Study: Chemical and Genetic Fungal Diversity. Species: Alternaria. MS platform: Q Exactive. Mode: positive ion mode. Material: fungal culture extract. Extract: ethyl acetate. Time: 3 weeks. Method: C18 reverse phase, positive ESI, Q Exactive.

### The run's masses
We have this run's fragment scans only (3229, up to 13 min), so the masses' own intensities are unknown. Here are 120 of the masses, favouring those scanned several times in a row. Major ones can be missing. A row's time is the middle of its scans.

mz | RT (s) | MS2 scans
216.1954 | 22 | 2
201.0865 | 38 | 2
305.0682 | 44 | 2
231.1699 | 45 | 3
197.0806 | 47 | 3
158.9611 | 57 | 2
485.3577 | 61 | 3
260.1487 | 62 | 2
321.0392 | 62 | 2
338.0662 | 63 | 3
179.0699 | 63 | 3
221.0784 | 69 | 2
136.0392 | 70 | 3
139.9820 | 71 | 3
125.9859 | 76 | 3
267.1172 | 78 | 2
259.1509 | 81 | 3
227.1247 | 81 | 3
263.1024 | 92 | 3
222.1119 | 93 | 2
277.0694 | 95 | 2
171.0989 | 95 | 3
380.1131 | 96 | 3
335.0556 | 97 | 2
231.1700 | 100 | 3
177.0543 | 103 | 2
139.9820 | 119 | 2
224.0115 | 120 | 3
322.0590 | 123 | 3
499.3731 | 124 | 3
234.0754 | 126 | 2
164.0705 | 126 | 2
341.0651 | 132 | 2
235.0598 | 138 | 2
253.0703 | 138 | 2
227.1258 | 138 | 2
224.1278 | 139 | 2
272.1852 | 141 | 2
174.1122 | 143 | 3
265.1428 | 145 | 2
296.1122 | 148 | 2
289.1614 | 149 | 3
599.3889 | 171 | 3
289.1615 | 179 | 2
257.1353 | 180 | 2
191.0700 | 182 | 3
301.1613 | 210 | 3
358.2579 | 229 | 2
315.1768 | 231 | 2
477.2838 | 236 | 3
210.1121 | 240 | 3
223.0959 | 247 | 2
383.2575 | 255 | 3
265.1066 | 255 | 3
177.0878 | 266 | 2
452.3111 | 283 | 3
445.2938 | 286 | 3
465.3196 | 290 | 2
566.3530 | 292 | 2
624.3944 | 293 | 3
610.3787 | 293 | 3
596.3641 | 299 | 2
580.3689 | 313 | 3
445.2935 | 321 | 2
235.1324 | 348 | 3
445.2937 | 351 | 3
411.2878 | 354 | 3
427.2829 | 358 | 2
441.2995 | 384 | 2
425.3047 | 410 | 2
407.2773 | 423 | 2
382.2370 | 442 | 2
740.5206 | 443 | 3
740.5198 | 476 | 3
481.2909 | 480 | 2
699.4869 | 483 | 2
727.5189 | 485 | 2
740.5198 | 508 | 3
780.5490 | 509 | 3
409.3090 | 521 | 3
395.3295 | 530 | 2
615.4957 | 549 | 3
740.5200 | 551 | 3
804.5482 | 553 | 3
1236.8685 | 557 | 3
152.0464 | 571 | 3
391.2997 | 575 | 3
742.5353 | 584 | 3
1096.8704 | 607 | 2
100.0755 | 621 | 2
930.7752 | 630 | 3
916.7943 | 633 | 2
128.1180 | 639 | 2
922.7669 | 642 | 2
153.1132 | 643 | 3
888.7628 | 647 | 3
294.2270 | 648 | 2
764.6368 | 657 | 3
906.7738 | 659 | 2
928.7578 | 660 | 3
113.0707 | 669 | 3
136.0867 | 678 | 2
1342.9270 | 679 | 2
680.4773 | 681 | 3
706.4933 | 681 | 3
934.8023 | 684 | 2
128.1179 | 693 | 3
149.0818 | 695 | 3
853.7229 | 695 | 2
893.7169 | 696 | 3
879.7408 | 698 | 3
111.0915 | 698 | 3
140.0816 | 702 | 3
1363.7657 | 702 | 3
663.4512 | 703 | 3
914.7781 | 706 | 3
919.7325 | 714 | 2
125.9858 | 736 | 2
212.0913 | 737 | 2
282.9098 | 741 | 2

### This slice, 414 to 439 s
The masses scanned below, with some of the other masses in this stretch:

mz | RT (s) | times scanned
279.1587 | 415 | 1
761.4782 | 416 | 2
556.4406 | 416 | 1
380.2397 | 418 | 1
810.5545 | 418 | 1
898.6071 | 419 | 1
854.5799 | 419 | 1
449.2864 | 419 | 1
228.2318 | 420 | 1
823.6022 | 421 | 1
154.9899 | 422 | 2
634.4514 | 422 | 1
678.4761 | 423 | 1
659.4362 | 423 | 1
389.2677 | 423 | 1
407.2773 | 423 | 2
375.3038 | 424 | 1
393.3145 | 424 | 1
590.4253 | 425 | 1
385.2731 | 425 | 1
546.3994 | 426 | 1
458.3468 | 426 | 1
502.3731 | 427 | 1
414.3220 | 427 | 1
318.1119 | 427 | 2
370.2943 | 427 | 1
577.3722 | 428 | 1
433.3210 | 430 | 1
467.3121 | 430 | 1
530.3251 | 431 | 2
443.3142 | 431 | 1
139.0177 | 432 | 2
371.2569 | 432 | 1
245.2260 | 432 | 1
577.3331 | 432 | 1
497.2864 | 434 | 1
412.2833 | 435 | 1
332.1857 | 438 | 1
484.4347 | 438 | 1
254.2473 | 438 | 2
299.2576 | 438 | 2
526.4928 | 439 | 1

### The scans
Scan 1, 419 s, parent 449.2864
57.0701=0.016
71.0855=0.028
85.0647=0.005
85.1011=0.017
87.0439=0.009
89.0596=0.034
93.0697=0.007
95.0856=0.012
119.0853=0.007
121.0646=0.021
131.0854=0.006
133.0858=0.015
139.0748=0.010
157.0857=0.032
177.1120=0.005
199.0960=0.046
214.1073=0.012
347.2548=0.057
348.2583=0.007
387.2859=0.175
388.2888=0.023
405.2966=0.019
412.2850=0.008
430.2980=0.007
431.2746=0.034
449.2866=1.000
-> Ion C24H42NaO6+, likely [M+Na]+ of C24H42O6; structure open. Estimated probability 0.97.
Peaks:
- 449.2866: C24H42NaO6+ precursor
- 431.2746: C24H40NaO5+ loss of H2O
- 405.2966: C23H42NaO4+ loss of CO2
- 387.2859: C23H40NaO3+ loss of CH2O3
- 347.2548: C20H36NaO3+ loss of C4H6O3
- 199.0960: C10H15O4+
- 157.0857: C8H13O3+
- 139.0748: C8H11O2+
- 121.0646: C8H9O+
- 119.0853: C9H11+
- 95.0856: C7H11+
- 93.0697: C7H9+
- 87.0439: C4H7O2+
- 85.1011: C6H13+
- 71.0855: C5H11+
- 57.0701: C4H9+

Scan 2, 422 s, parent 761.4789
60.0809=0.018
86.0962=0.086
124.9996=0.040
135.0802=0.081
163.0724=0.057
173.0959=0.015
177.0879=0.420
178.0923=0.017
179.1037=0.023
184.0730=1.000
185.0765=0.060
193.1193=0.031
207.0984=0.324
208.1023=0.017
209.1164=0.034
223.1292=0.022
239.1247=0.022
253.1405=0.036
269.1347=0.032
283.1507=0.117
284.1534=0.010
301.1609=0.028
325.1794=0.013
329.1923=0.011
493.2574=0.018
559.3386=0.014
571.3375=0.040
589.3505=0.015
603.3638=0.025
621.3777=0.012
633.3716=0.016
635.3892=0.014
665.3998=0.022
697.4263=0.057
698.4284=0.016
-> By mass alone: 135.0802 C9H11O+, 86.0962 C5H12N+. No formula scored well. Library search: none.

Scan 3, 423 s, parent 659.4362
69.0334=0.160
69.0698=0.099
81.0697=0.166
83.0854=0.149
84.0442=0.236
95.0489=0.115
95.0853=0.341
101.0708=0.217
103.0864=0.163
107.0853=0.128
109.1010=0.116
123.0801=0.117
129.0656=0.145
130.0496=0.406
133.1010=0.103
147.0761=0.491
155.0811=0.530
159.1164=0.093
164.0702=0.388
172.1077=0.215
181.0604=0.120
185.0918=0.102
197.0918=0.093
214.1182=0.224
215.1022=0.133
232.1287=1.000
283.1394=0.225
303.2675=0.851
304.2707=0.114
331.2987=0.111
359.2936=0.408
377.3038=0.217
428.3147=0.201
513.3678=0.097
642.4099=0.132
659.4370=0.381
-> Tentatively Fusaristatin A, C=C1NC(=O)C(C)C(CCC(C)C(=O)C=CC(C)=CCCC(C)CCCCCC)OC(=O)C(CCC(N)=O)NC(=O)C(C)CNC1=O or a related isomer (C36H58N4O7, [M+H]+). Estimated probability 0.69.
Peaks:
- 659.4370: C36H59N4O7+ precursor
- 642.4099: C36H56N3O7+ loss of NH3
- 513.3678: C31H49N2O4+ loss of C5H10N2O3
- 428.3147: C27H42NO3+
- 377.3038: C24H41O3+
- 359.2936: C24H39O2+
- 331.2987: C23H39O+
- 303.2675: C21H35O+
- 283.1394: C12H19N4O4+
- 232.1287: C9H18N3O4+
- 215.1022: C9H15N2O4+
- 214.1182: C9H16N3O3+
- 197.0918: C9H13N2O3+
- 185.0918: C8H13N2O3+
- 181.0604: C8H9N2O3+
- 172.1077: C7H14N3O2+
- 164.0702: C9H10NO2+
- 159.1164: C12H15+
- 155.0811: C7H11N2O2+
- 147.0761: C5H11N2O3+
- 133.1010: C10H13+
- 130.0496: C5H8NO3+
- 129.0656: C5H9N2O2+
- 123.0801: C8H11O+
- 109.1010: C8H13+
- 107.0853: C8H11+
- 103.0864: C4H11N2O+
- 101.0708: C4H9N2O+
- 95.0853: C7H11+
- 95.0489: C6H7O+
- 84.0442: C4H6NO+
- 83.0854: C6H11+
- 81.0697: C6H9+
- 69.0698: C5H9+
- 69.0334: C4H5O+

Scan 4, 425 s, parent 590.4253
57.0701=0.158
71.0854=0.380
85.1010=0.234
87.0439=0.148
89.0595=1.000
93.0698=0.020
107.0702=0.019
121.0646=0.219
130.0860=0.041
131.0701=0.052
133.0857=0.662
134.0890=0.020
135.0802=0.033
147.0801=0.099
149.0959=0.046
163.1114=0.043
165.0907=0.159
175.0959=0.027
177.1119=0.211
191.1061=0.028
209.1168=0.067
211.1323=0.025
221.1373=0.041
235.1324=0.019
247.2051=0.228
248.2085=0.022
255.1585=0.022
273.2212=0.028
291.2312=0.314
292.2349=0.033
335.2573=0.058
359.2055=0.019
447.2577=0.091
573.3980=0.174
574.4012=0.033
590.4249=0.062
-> Tentatively CCCCCCCCCc1ccc(OCCOCCOCCOCCOCCOCCOCCOCCO)cc1 or a related isomer (C31H56O9, [M+NH4]+). Estimated probability 0.52. Class: Phenol ethers.
Peaks:
- 590.4249: C31H60NO9+ precursor
- 573.3980: C31H57O9+ loss of NH3
- 447.2577: C22H39O9+ loss of C9H21N
- 291.2312: C19H31O2+
- 247.2051: C17H27O+
- 209.1168: C12H17O3+
- 165.0907: C10H13O2+
- 163.1114: C11H15O+
- 149.0959: C10H13O+
- 147.0801: C10H11O+
- 131.0701: C6H11O3+
- 121.0646: C8H9O+
- 87.0439: C4H7O2+
- 85.1010: C6H13+
- 71.0854: C5H11+
- 57.0701: C4H9+
Candidates for C31H56O9 [M+NH4]+, with the chance of each:
- 30% CCCCCCCCCc1ccc(OCCOCCOCCOCCOCCOCCOCCOCCO)cc1
- 20% CCCCCCC(C)(C)c1ccc(OCCOCCOCCOCCOCCOCCOCCOCCO)cc1
- 50% none of these

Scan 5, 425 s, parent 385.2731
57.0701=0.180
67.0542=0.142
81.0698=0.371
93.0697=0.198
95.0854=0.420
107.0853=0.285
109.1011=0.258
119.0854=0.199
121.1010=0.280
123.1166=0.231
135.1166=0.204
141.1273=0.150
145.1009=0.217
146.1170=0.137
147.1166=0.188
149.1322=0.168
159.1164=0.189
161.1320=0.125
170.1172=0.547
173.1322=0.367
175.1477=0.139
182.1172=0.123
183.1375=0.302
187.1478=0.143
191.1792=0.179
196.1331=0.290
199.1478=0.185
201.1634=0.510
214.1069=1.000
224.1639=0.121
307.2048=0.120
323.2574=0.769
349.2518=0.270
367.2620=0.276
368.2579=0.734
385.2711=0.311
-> Composition C25H37O3+; not identified further. Estimated probability 0.93.
Peaks:
- 385.2711: C25H37O3+ precursor
- 367.2620: C25H35O2+ loss of H2O
- 349.2518: C25H33O+ loss of 2 H2O
- 307.2048: C22H27O+
- 201.1634: C15H21+ loss of C10H16O3
- 199.1478: C15H19+ loss of C10H18O3
- 191.1792: C14H23+ loss of C11H14O3
- 187.1478: C14H19+ loss of C11H18O3
- 183.1375: C11H19O2+
- 175.1477: C13H19+
- 173.1322: C13H17+
- 161.1320: C12H17+
- 159.1164: C12H15+
- 149.1322: C11H17+
- 147.1166: C11H15+
- 145.1009: C11H13+
- 141.1273: C9H17O+
- 135.1166: C10H15+
- 123.1166: C9H15+
- 121.1010: C9H13+
- 119.0854: C9H11+
- 109.1011: C8H13+
- 107.0853: C8H11+
- 95.0854: C7H11+
- 93.0697: C7H9+
- 81.0698: C6H9+
- 67.0542: C5H7+
- 57.0701: C4H9+

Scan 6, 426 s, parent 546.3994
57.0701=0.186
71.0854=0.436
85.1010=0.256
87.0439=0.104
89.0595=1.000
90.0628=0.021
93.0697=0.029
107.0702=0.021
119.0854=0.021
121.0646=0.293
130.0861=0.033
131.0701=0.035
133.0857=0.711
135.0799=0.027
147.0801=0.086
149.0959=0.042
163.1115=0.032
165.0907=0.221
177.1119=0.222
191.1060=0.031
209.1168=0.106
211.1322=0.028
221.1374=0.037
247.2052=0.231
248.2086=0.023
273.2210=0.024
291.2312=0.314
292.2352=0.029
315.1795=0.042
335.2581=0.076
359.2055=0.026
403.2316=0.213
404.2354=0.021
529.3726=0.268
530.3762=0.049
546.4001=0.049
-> Tentatively CCCCCCCCCc1ccc(OCCOCCOCCOCCOCCOCCOCCO)cc1 or a related isomer (C29H52O8, [M+NH4]+). Estimated probability 0.52.
Peaks:
- 546.4001: C29H56NO8+ precursor
- 529.3726: C29H53O8+ loss of NH3
- 403.2316: C20H35O8+ loss of C9H21N
- 315.1795: C16H27O6+
- 291.2312: C19H31O2+
- 247.2052: C17H27O+
- 209.1168: C12H17O3+
- 165.0907: C10H13O2+
- 149.0959: C10H13O+
- 147.0801: C10H11O+
- 121.0646: C8H9O+
- 87.0439: C4H7O2+
- 85.1010: C6H13+
- 71.0854: C5H11+
- 57.0701: C4H9+
Candidates for C29H52O8 [M+NH4]+, with the chance of each:
- 22% CCCCCCCCCc1ccc(OCCOCCOCCOCCOCCOCCOCCO)cc1
- 18% CCCCCCC(C)(C)c1ccc(OCCOCCOCCOCCOCCOCCOCCO)cc1
- 60% none of these

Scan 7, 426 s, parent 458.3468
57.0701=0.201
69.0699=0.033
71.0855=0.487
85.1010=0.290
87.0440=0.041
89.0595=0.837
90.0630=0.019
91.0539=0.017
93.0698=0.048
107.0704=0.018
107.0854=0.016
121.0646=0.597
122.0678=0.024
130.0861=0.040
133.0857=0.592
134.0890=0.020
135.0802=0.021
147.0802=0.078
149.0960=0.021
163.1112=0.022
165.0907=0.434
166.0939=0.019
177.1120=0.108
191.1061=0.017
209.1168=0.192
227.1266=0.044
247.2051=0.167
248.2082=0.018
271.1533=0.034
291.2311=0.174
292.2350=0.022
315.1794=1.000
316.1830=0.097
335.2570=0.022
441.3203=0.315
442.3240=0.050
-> Ion C25H48NO6+, likely [M+NH4]+ of C25H44O6; structure open. Estimated probability 0.98.
Peaks:
- 441.3203: C25H45O6+ loss of NH3
- 315.1794: C16H27O6+ loss of C9H21N
- 247.2051: C17H27O+
- 227.1266: C12H19O4+
- 209.1168: C12H17O3+
- 165.0907: C10H13O2+
- 147.0802: C10H11O+
- 121.0646: C8H9O+
- 93.0698: C7H9+
- 87.0440: C4H7O2+
- 85.1010: C6H13+
- 71.0855: C5H11+
- 57.0701: C4H9+
Candidates for C25H44O6 [M+NH4]+, with the chance of each:
- 28% CCCCCCC(C)(C)c1ccc(OCCOCCOCCOCCOCCO)cc1
- 14% CCCCCCCCCc1ccc(OCCOCCOCCOCCOCCO)cc1
- 58% none of these

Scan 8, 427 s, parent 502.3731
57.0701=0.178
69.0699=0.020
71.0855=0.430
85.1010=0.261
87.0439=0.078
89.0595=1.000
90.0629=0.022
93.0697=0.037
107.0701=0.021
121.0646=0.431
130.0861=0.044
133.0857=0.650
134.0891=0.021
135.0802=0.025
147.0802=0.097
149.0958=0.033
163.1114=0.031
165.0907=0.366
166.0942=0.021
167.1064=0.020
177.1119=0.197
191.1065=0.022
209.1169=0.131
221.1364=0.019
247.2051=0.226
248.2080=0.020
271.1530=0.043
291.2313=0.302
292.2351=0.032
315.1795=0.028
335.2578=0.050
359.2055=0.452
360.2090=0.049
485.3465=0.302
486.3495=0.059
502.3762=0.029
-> Ion C27H52NO7+, likely [M+NH4]+ of C27H48O7; structure open. Estimated probability 0.98.
Peaks:
- 502.3762: C27H52NO7+ precursor
- 485.3465: C27H49O7+ loss of NH3
- 359.2055: C18H31O7+ loss of C9H21N
- 271.1530: C14H23O5+
- 247.2051: C17H27O+
- 209.1169: C12H17O3+
- 165.0907: C10H13O2+
- 147.0802: C10H11O+
- 121.0646: C8H9O+
- 87.0439: C4H7O2+
- 85.1010: C6H13+
- 71.0855: C5H11+
- 57.0701: C4H9+
Candidates for C27H48O7 [M+NH4]+, with the chance of each:
- 21% CCCCCCC(C)(C)c1ccc(OCCOCCOCCOCCOCCOCCO)cc1
- 14% CCCCCCCCCc1ccc(OCCOCCOCCOCCOCCOCCO)cc1
- 65% none of these

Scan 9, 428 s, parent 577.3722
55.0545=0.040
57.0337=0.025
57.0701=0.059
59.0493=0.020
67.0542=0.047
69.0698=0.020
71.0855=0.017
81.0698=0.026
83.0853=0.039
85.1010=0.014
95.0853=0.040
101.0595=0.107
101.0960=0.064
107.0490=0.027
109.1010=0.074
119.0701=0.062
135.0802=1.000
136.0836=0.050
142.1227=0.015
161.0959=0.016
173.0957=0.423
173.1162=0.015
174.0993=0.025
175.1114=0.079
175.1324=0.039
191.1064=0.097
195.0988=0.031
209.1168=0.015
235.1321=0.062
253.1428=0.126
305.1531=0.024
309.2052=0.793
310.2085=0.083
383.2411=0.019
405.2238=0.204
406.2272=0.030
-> Ion C33H53O8+, likely [M+H]+ of C33H52O8; structure open. Estimated probability 0.79.
Peaks:
- 309.2052: C18H29O4+
- 253.1428: C14H21O4+
- 235.1321: C14H19O3+
- 191.1064: C12H15O2+
- 175.1114: C12H15O+
- 173.0957: C12H13O+
- 135.0802: C9H11O+
- 119.0701: C5H11O3+
- 109.1010: C8H13+
- 101.0960: C6H13O+
- 101.0595: C5H9O2+
- 67.0542: C5H7+
- 57.0701: C4H9+
Candidates for C33H52O8 [M+H]+, with the chance of each:
- 17% CCCCOCCOCC(O)COc1ccc(C(C)(C)c2ccc(OCC(O)COCCOCCCC)cc2)cc1 (in silico)
- 83% none of these

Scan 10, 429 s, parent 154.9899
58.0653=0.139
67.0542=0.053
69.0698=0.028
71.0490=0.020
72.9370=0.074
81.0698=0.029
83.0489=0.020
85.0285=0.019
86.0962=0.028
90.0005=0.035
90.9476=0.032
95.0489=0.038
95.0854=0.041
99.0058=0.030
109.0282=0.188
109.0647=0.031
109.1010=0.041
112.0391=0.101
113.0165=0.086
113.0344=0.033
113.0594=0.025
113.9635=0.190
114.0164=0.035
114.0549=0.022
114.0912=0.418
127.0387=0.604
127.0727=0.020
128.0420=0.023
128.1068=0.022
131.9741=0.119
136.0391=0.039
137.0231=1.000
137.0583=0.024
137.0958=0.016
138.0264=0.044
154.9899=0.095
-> Probably not a sample metabolite as such: iron adduct ion, FeC4H7N2O+. This scan alone may not settle the call. Estimated probability 0.91.

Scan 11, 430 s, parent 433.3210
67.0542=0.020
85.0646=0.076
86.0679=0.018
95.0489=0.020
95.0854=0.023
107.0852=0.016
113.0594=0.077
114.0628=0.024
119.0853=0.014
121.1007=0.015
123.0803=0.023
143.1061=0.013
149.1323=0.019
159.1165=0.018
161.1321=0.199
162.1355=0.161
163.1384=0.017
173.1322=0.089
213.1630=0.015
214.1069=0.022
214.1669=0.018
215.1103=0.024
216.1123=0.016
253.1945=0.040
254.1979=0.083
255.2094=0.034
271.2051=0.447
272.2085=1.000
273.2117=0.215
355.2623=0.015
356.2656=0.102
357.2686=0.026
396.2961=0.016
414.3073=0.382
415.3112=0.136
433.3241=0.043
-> Ion formula probably C27H43O4+. The selected precursor is its M+2 isotope peak.

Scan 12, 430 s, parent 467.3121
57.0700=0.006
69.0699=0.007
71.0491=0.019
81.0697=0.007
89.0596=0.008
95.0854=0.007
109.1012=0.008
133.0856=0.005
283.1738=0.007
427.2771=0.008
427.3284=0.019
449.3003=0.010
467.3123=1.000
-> Tentatively the lipid LPA 20:0 (C23H47O7P, [M+H]+). This scan alone may not settle the call. Estimated probability 0.69.
Peaks:
- 467.3123: C23H48O7P+ precursor
- 449.3003: C23H46O6P+ loss of H2O
- 133.0856: C6H13O3+
- 109.1012: C8H13+
- 95.0854: C7H11+
- 89.0596: C4H9O2+
- 81.0697: C6H9+
- 71.0491: C4H7O+
- 69.0699: C5H9+
- 57.0700: C4H9+

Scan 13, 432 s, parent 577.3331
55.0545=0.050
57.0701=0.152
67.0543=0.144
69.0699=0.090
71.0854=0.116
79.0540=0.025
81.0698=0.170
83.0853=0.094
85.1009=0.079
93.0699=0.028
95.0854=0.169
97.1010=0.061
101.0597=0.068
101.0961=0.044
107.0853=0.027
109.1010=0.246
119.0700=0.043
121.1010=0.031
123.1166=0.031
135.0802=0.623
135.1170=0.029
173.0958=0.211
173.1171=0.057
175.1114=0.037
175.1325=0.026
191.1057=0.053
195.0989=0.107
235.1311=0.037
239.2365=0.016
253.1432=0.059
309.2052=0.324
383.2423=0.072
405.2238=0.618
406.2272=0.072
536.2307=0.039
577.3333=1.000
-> Ion C30H50NaO9+, likely [M+Na]+ of C30H50O9; structure open. Estimated probability 0.81.
Peaks:
- 577.3333: C30H50NaO9+ precursor
- 405.2238: C21H34NaO6+ loss of C9H16O3
- 383.2423: C21H35O6+ loss of C9H15NaO3
- 309.2052: C18H29O4+
- 253.1432: C14H21O4+
- 195.0989: C9H16NaO3+
- 191.1057: C12H15O2+
- 175.1325: C9H19O3+
- 175.1114: C12H15O+
- 173.1171: C9H17O3+
- 173.0958: C12H13O+
- 135.1170: C10H15+
- 135.0802: C9H11O+
- 123.1166: C9H15+
- 121.1010: C9H13+
- 119.0700: C5H11O3+
- 109.1010: C8H13+
- 107.0853: C8H11+
- 101.0961: C6H13O+
- 101.0597: C5H9O2+
- 97.1010: C7H13+
- 95.0854: C7H11+
- 93.0699: C7H9+
- 85.1009: C6H13+
- 83.0853: C6H11+
- 81.0698: C6H9+
- 79.0540: C6H7+
- 71.0854: C5H11+
- 69.0699: C5H9+
- 67.0543: C5H7+
- 57.0701: C4H9+
- 55.0545: C4H7+

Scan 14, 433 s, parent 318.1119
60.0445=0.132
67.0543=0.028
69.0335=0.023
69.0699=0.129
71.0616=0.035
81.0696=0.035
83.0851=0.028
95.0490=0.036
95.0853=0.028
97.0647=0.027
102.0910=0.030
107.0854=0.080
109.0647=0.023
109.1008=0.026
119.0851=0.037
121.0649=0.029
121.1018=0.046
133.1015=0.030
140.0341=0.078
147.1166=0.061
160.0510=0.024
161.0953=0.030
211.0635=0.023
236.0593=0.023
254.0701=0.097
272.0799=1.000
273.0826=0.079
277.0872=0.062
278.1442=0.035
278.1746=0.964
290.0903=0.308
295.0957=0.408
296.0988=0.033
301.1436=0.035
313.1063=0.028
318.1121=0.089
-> By mass alone: 147.1166 C11H15+, 140.0341 C6H6NO3+, 107.0854 C8H11+, 69.0699 C5H9+, 60.0445 C2H6NO+. No formula scored well. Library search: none.

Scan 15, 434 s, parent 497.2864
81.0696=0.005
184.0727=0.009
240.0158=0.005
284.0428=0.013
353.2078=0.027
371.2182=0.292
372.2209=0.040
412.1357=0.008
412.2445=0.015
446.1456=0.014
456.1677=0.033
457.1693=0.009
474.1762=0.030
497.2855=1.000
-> Ion C28H42NaO6+, likely [M+Na]+ of C28H42O6; structure open. Estimated probability 0.73.
Peaks:
- 497.2855: C28H42NaO6+ precursor
- 371.2182: C21H32NaO4+ loss of C7H10O2
- 353.2078: C21H30NaO3+ loss of C7H12O3

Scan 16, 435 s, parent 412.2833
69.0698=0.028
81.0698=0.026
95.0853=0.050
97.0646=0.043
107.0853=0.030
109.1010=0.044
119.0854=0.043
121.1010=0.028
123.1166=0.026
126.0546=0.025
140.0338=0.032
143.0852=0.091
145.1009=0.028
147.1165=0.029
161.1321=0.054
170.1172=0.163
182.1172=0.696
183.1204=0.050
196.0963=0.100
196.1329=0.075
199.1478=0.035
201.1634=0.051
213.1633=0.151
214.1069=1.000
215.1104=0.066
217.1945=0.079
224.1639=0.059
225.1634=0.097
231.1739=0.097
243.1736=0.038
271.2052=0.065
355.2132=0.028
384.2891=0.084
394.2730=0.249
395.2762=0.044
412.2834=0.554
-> Composition C26H38NO3+; not identified further. Estimated probability 0.99.
Peaks:
- 412.2834: C26H38NO3+ precursor
- 394.2730: C26H36NO2+ loss of H2O
- 384.2891: C25H38NO2+ loss of CO
- 271.2052: C19H27O+ loss of C7H11NO2
- 231.1739: C16H23O+ loss of C10H15NO2
- 225.1634: C17H21+ loss of C9H17NO3
- 224.1639: C13H22NO2+ loss of C13H16O
- 217.1945: C16H25+ loss of C10H13NO3
- 213.1633: C16H21+ loss of C10H17NO3
- 201.1634: C15H21+
- 196.1329: C11H18NO2+
- 196.0963: C10H14NO3+
- 182.1172: C10H16NO2+
- 170.1172: C9H16NO2+
- 161.1321: C12H17+
- 143.0852: C11H11+
- 119.0854: C9H11+
- 109.1010: C8H13+
- 97.0646: C6H9O+
- 95.0853: C7H11+

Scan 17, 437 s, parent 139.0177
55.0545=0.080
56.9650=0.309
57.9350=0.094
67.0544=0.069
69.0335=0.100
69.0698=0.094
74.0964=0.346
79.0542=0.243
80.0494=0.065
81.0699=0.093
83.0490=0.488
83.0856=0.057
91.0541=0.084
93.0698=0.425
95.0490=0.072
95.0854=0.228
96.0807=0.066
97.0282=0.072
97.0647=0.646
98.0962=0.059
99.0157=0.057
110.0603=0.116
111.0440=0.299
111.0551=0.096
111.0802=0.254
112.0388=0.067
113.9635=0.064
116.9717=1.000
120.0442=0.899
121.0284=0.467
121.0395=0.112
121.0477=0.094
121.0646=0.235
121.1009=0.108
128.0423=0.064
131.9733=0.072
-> By mass alone: 55.0545 C4H7+. No formula scored well. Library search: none.

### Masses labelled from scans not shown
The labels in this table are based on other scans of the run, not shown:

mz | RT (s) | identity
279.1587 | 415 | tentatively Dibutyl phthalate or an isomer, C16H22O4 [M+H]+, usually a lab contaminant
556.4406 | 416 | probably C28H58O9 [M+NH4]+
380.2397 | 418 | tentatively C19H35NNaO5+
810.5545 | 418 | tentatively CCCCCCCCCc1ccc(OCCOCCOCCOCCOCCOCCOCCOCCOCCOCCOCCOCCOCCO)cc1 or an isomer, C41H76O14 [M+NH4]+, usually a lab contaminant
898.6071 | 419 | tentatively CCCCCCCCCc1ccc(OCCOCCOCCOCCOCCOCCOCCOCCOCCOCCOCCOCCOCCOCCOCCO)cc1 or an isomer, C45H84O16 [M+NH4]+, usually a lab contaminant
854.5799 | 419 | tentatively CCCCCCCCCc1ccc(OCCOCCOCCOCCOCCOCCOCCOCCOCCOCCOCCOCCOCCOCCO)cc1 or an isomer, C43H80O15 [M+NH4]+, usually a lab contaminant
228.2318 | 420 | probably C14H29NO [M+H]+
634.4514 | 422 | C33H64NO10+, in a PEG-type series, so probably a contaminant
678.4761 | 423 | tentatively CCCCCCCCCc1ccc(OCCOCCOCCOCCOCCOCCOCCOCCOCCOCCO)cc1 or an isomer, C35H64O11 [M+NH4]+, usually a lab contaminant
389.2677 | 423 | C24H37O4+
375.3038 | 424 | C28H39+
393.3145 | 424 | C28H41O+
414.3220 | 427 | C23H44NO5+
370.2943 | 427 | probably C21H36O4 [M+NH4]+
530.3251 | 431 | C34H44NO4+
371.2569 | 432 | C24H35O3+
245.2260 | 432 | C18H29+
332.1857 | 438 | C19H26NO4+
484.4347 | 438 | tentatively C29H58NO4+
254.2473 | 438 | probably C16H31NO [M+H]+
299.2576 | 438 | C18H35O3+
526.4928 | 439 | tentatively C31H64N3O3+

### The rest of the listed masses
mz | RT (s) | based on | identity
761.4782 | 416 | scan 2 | unknown
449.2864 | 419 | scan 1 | probably C24H42O6 [M+Na]+
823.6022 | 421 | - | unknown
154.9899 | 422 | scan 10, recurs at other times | probably an iron adduct ion (perhaps background, or a peak's tail)
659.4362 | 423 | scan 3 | tentatively Fusaristatin A or an isomer, C36H58N4O7 [M+H]+
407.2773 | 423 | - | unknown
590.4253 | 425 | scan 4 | tentatively CCCCCCCCCc1ccc(OCCOCCOCCOCCOCCOCCOCCOCCO)cc1 or an isomer, C31H56O9 [M+NH4]+, usually a lab contaminant
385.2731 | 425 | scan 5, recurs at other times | C25H37O3+ (perhaps background, or a peak's tail)
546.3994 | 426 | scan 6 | tentatively CCCCCCCCCc1ccc(OCCOCCOCCOCCOCCOCCOCCO)cc1 or an isomer, C29H52O8 [M+NH4]+, usually a lab contaminant
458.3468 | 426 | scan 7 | probably C25H44O6 [M+NH4]+
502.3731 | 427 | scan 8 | probably C27H48O7 [M+NH4]+
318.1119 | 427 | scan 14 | unknown
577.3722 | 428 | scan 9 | probably C33H52O8 [M+H]+
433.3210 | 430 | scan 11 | perhaps an isotope peak of C27H43O4+
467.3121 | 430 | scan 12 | tentatively LPA 20:0, C23H47O7P [M+H]+
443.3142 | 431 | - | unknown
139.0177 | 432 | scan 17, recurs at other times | unknown (perhaps background, or a peak's tail)
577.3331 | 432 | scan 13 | probably C30H50O9 [M+Na]+
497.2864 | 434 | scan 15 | probably C28H42O6 [M+Na]+
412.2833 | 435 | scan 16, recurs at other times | C26H38NO3+ (perhaps background, or a peak's tail)